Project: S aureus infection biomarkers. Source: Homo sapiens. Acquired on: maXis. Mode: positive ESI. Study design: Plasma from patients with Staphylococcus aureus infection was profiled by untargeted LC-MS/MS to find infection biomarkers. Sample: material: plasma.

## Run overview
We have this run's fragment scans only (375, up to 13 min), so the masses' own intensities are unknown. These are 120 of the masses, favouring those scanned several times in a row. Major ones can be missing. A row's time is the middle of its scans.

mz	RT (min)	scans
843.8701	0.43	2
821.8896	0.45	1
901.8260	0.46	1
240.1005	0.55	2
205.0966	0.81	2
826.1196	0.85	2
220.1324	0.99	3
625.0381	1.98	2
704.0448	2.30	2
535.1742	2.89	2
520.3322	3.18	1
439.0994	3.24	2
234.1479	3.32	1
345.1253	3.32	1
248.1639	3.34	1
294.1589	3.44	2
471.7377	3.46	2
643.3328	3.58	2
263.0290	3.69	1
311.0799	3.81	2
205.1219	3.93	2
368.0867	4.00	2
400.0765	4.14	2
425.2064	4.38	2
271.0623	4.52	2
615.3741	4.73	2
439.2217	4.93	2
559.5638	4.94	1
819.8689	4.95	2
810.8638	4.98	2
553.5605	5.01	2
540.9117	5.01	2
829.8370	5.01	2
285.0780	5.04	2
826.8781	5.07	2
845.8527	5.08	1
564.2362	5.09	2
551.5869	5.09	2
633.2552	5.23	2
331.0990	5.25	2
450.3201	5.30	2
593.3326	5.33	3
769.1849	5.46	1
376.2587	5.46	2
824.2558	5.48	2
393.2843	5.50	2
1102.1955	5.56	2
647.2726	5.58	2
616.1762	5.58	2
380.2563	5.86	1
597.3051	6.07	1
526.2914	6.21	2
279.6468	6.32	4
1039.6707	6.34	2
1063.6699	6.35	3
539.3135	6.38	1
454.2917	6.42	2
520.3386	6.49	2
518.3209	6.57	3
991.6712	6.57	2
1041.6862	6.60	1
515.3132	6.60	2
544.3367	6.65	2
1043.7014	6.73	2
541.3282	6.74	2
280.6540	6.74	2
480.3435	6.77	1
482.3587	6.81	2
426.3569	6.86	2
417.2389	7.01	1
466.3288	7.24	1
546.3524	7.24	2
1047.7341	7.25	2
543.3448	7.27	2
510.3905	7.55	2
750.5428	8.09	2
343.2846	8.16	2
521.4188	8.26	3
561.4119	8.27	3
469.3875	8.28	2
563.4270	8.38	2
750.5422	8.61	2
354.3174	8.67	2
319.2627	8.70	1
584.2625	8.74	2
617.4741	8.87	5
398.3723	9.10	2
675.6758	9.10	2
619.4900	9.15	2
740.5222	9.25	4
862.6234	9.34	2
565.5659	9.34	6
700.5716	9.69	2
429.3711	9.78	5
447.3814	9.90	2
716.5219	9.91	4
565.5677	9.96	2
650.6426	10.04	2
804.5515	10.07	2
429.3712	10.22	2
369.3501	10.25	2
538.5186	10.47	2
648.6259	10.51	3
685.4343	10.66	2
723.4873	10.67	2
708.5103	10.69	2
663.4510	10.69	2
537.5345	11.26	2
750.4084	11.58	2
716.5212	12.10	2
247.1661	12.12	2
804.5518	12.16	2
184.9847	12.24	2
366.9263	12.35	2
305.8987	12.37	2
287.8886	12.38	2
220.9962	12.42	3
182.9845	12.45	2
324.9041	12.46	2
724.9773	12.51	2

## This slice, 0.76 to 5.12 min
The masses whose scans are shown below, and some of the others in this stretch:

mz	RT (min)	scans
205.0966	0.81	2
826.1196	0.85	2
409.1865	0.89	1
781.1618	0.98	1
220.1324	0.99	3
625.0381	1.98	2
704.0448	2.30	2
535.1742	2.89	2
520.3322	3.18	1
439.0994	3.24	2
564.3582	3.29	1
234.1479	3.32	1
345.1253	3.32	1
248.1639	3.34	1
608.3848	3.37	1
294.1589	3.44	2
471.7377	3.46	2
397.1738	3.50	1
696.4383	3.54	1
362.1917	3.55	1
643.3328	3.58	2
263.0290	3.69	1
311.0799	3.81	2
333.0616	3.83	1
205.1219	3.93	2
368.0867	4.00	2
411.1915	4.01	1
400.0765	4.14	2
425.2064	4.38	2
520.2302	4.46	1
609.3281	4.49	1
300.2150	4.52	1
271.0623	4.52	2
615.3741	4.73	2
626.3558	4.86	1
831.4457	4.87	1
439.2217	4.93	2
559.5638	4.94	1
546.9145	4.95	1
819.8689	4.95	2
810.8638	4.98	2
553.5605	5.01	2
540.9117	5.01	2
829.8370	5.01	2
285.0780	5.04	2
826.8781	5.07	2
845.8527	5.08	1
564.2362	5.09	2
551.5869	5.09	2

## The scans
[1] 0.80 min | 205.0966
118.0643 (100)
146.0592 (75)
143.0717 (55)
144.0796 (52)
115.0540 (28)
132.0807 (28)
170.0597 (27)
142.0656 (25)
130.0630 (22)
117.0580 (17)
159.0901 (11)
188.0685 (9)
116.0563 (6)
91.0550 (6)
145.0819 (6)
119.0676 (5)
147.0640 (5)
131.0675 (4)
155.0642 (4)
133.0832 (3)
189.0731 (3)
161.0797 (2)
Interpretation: Neutral formula C11H12N2O2 ([M+H]+); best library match Tryptophan, SMILES c12ccccc1[nH]cc2CC(N)C(=O)O.

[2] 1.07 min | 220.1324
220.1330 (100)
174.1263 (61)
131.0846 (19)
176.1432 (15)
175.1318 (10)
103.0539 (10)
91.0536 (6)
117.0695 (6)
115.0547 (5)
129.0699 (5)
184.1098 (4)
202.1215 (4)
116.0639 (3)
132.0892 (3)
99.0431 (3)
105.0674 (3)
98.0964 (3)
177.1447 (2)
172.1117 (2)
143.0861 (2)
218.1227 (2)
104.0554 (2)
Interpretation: Neutral losses: CO2 to 176.1432, CH2O2 to 174.1263. Tentatively Pethidinic acid, CN1CCC(C(=O)O)(c2ccccc2)CC1 (C13H17NO2, [M+H]+).
Structure candidates for C13H17NO2 [M+H]+, most likely first:
- 0.63 Pethidinic acid, CN1CCC(C(=O)O)(c2ccccc2)CC1
- 0.04 (1-methyl-4-phenylpiperidin-4-yl) formate, CN1CCC(OC=O)(c2ccccc2)CC1
- 0.33 something else

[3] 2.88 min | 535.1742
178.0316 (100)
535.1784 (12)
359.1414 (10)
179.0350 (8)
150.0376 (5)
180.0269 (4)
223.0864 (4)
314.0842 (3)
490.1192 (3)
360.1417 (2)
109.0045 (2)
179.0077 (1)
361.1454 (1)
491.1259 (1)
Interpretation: Likely formula C25H30N2O9S ([M+H]+, ion C25H31N2O9S+). Class: Benzothiazepines.
Structure candidates for C25H30N2O9S [M+H]+, most likely first:
- 0.16 CN(C)CCN1C(=O)C(OC2OC(C(=O)O)C(O)C(O)C2O)C(c2ccc(O)cc2)Sc2ccccc21 (in silico)
- 0.84 something else

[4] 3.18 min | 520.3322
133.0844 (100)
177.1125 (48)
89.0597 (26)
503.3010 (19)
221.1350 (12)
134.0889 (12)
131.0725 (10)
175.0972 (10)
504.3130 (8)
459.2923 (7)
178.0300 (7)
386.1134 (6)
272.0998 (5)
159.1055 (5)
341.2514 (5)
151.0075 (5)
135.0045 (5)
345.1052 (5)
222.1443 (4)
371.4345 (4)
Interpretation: Tentatively undecaethylene glycol, OCCOCCOCCOCCOCCOCCOCCOCCOCCOCCOCCO (C22H46O12, [M+NH4]+). Another ion of the same compound would help confirm this.

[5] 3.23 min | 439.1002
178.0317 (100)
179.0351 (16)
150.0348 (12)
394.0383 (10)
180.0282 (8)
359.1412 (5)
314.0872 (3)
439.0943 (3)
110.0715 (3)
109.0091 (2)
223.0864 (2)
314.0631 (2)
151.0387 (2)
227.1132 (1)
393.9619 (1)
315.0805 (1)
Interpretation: Assigned ions: 394.0383 C17H16NO6S2+, 359.1412 C19H23N2O3S+, 180.0282 C8H6NO4+, 178.0317 C9H8NOS+. Likely formula C19H22N2O6S2 ([M+H]+, ion C19H23N2O6S2+).
Structure candidates for C19H22N2O6S2 [M+H]+, most likely first:
- 0.18 CN(C)CCN1C(=O)C(OS(=O)(=O)O)C(c2ccc(O)cc2)Sc2ccccc21 (in silico)
- 0.03 CN(C)CCN1C(=O)C(O)C(c2ccc(OS(=O)(=O)O)cc2)Sc2ccccc21 (in silico)
- 0.79 something else

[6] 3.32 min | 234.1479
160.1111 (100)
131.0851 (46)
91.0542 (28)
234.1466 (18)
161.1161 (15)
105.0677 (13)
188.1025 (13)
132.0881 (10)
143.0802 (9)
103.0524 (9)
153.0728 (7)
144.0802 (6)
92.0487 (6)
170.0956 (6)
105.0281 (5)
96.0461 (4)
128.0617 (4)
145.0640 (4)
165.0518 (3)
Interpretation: Composition C14H20NO2+; not identified further.

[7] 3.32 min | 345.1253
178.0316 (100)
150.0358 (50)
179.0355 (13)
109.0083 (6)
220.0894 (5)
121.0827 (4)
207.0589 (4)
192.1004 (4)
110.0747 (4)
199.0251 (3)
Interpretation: [M+H]+ of C18H20N2O3S, probably CNCCN1C(=O)C(O)C(c2ccc(O)cc2)Sc2ccccc21.
Structure candidates for C18H20N2O3S [M+H]+, most likely first:
- 0.71 CNCCN1C(=O)C(O)C(c2ccc(O)cc2)Sc2ccccc21
- 0.29 something else

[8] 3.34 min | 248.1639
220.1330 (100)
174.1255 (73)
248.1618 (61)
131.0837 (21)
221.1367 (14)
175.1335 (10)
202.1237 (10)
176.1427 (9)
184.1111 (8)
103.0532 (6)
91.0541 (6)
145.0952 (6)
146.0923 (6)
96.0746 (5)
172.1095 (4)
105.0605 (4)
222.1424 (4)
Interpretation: Neutral losses: C2H4 to 220.1330. By mass alone: 103.0532 C8H7+, 91.0541 C7H7+.

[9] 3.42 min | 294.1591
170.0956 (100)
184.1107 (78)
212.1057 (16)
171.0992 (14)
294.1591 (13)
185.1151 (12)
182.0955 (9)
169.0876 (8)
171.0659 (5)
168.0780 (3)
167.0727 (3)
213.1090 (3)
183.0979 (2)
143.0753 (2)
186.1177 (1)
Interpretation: Neutral formula C18H19N3O ([M+H]+); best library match ondansetron, SMILES Cc1nccn1CC1CCc2c(c3ccccc3n2C)C1=O.

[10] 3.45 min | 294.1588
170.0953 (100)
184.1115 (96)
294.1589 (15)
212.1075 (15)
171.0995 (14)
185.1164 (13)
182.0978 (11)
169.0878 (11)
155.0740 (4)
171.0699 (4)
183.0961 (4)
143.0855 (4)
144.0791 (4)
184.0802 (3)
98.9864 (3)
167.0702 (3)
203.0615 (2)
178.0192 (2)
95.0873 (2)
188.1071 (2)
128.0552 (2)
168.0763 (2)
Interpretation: Neutral formula C18H19N3O ([M+H]+); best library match ondansetron, SMILES Cc1nccn1CC1CCc2c(c3ccccc3n2C)C1=O.

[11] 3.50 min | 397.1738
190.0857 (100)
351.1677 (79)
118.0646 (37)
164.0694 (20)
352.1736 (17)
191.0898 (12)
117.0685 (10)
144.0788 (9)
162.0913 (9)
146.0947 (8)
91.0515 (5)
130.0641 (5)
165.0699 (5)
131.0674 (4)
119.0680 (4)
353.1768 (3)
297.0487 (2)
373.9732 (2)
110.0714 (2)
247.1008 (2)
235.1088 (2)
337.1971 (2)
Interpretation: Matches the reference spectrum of Benazeprilat. Formula C22H24N2O5, ion [M+H]+, structure O=C(O)CN1C(=O)C(NC(CCc2ccccc2)C(=O)O)CCc2ccccc21.

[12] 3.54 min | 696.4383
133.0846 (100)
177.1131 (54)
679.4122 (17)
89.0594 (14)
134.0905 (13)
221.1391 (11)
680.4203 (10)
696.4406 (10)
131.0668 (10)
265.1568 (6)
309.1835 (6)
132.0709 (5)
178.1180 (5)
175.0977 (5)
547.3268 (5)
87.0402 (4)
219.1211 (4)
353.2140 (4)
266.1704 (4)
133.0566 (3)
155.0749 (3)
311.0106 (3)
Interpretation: Assigned ions: 679.4122 C30H63O16+, 133.0846 C6H13O3+, 89.0594 C4H9O2+. Composition C30H66NO16+; not identified further.

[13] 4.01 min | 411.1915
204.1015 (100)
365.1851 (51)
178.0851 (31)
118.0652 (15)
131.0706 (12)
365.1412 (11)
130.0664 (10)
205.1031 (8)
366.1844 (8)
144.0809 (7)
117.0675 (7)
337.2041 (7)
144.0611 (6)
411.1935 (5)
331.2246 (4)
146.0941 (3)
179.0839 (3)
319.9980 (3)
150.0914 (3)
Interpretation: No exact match. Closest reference: Benazeprilat, O=C(O)CN1C(=O)C(NC(CCc2ccccc2)C(=O)O)CCc2ccccc21 ([M+H]+ 397.1758), shifted by +14.0157 (+CH2). That gives C23H26N2O5 ([M+H]+). The formula is firmer than the structure.

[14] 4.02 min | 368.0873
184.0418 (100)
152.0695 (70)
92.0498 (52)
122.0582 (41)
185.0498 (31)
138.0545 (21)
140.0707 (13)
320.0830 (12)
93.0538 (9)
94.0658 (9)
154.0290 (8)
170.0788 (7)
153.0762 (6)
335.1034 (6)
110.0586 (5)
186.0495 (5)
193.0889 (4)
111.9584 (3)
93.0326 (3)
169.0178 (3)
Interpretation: Fragment formulas: 185.0498 C11H6FN2+, 152.0695 C8H10NO2+, 138.0545 C7H8NO2+. [M+H]+ of Pantoprazole sulfide (C16H15F2N3O3S); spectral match. COc1ccnc(CSc2nc3cc(OC(F)F)ccc3[nH]2)c1OC

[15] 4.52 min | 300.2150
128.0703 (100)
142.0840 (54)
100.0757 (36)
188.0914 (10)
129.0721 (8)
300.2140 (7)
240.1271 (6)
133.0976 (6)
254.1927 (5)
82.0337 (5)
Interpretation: By mass alone: 128.0703 C6H10NO2+, 100.0757 C5H10NO+.

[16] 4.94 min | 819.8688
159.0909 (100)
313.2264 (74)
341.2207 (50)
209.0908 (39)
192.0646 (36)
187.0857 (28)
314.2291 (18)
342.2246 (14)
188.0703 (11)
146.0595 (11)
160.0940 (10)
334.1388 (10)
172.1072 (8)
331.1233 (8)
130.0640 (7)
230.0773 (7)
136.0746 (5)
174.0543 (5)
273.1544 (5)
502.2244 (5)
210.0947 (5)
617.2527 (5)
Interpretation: By mass alone: 159.0909 C10H11N2+, 130.0640 C9H8N+.

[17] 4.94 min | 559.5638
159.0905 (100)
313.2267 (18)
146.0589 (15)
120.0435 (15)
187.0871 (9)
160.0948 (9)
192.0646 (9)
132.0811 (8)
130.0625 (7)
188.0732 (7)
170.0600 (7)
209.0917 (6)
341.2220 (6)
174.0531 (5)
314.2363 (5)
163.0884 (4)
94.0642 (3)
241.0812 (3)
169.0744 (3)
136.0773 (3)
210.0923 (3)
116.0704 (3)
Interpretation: By mass alone: 159.0905 C10H11N2+, 132.0811 C9H10N+.

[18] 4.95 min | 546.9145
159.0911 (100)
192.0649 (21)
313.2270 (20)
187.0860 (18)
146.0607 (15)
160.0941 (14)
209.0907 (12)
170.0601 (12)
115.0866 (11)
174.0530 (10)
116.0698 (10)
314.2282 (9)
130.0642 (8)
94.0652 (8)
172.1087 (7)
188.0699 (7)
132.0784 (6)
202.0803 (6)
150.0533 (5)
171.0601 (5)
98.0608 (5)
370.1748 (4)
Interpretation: By mass alone: 159.0911 C10H11N2+, 130.0642 C9H8N+, 116.0698 C5H10NO2+, 115.0866 C5H11N2O+, 94.0652 C6H8N+.

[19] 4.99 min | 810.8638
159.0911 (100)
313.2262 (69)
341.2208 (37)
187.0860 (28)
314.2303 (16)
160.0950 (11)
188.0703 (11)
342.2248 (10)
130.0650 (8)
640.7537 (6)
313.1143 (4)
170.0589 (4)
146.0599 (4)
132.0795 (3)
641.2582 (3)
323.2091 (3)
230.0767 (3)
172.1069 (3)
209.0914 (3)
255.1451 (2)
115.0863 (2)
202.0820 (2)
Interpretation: By mass alone: 159.0911 C10H11N2+, 130.0650 C9H8N+.

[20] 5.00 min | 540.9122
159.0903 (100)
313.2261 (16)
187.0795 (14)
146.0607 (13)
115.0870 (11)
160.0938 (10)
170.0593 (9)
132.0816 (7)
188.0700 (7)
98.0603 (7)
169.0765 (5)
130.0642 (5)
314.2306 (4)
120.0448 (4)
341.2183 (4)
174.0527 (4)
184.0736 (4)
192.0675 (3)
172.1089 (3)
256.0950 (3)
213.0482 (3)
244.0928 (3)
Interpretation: By mass alone: 159.0903 C10H11N2+, 115.0870 C5H11N2O+, 98.0603 C5H8NO+.

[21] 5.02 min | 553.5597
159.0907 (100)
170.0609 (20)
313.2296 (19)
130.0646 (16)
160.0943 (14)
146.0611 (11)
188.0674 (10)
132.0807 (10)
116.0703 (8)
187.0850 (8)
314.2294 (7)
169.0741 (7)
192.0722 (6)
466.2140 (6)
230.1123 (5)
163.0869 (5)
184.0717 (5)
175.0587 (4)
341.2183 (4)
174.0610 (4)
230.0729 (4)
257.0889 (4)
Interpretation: By mass alone: 159.0907 C10H11N2+, 132.0807 C9H10N+, 130.0646 C9H8N+, 116.0703 C5H10NO2+.

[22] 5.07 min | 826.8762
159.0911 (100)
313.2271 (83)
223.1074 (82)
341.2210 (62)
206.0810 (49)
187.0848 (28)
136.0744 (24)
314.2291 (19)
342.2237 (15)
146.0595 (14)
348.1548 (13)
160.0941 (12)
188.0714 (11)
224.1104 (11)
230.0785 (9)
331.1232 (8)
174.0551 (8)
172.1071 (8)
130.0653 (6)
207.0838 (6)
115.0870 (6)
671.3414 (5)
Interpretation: By mass alone: 159.0911 C10H11N2+, 130.0653 C9H8N+, 115.0870 C5H11N2O+.

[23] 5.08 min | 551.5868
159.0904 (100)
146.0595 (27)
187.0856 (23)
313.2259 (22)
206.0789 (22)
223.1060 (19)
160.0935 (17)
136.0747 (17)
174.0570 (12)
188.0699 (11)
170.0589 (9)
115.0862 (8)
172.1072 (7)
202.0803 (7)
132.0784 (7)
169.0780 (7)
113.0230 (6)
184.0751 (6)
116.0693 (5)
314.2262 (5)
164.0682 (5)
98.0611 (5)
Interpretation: By mass alone: 159.0904 C10H11N2+, 116.0693 C5H10NO2+, 115.0862 C5H11N2O+, 113.0230 C5H5O3+. Ranked ion formulas (unconfirmed): C36H75N2O+ 0.09.

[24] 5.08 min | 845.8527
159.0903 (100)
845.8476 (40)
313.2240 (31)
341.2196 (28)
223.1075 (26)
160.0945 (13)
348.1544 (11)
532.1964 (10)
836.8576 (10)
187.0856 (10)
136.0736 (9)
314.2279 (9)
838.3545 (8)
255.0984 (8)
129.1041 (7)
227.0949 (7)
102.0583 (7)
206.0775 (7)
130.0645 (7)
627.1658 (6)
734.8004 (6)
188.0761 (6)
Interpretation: By mass alone: 159.0903 C10H11N2+, 130.0645 C9H8N+.

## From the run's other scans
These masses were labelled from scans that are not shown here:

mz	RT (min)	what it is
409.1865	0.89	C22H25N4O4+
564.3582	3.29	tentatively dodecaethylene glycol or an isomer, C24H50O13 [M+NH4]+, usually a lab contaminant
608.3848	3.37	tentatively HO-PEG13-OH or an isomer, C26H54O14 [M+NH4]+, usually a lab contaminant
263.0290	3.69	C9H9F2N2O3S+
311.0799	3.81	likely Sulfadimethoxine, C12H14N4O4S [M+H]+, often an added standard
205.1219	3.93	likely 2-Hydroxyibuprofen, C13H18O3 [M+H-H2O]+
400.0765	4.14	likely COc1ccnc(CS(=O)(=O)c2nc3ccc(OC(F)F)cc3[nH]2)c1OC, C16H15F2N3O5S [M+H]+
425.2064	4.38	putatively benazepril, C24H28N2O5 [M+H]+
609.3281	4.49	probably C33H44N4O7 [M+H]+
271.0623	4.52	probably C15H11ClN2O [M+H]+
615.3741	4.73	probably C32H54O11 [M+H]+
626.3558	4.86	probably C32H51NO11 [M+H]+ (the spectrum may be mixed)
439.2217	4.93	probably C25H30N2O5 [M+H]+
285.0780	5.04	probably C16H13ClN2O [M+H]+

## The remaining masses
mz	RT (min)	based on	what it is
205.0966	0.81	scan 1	putatively Tryptophan, C11H12N2O2 [M+H]+
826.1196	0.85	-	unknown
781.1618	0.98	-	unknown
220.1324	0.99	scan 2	tentatively Pethidinic acid, C13H17NO2 [M+H]+
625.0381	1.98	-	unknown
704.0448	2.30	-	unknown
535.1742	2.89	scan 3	probably C25H30N2O9S [M+H]+
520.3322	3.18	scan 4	tentatively undecaethylene glycol, C22H46O12 [M+NH4]+, usually a lab contaminant
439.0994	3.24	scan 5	probably C19H22N2O6S2 [M+H]+
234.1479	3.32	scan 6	C14H20NO2+
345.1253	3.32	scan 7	likely CNCCN1C(=O)C(O)C(c2ccc(O)cc2)Sc2ccccc21, C18H20N2O3S [M+H]+
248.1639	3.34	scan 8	unknown
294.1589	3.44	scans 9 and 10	putatively ondansetron, C18H19N3O [M+H]+
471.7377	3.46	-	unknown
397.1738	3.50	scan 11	putatively Benazeprilat, C22H24N2O5 [M+H]+
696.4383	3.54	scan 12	C30H66NO16+
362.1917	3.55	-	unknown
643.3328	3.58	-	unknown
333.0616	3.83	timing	probably [M+Na]+ of the molecule that gives 311.0799 (likely Sulfadimethoxine), often an added standard
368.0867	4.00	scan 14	putatively Pantoprazole sulfide, C16H15F2N3O3S [M+H]+
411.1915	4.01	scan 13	probably C23H26N2O5 [M+H]+
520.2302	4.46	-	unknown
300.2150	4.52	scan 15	unknown
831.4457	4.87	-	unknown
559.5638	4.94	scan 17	unknown
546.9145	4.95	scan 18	unknown
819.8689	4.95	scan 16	unknown
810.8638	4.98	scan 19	unknown
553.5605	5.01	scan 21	unknown
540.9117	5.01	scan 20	unknown
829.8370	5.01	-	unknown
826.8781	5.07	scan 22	unknown
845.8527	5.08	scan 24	unknown
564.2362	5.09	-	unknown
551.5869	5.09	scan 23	unknown

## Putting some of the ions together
- At 3.81 min, 2 masses probably come from one molecule, likely Sulfadimethoxine (C12H14N4O4S), often an added standard: 311.0799 [M+H]+ and 333.0616 [M+Na]+.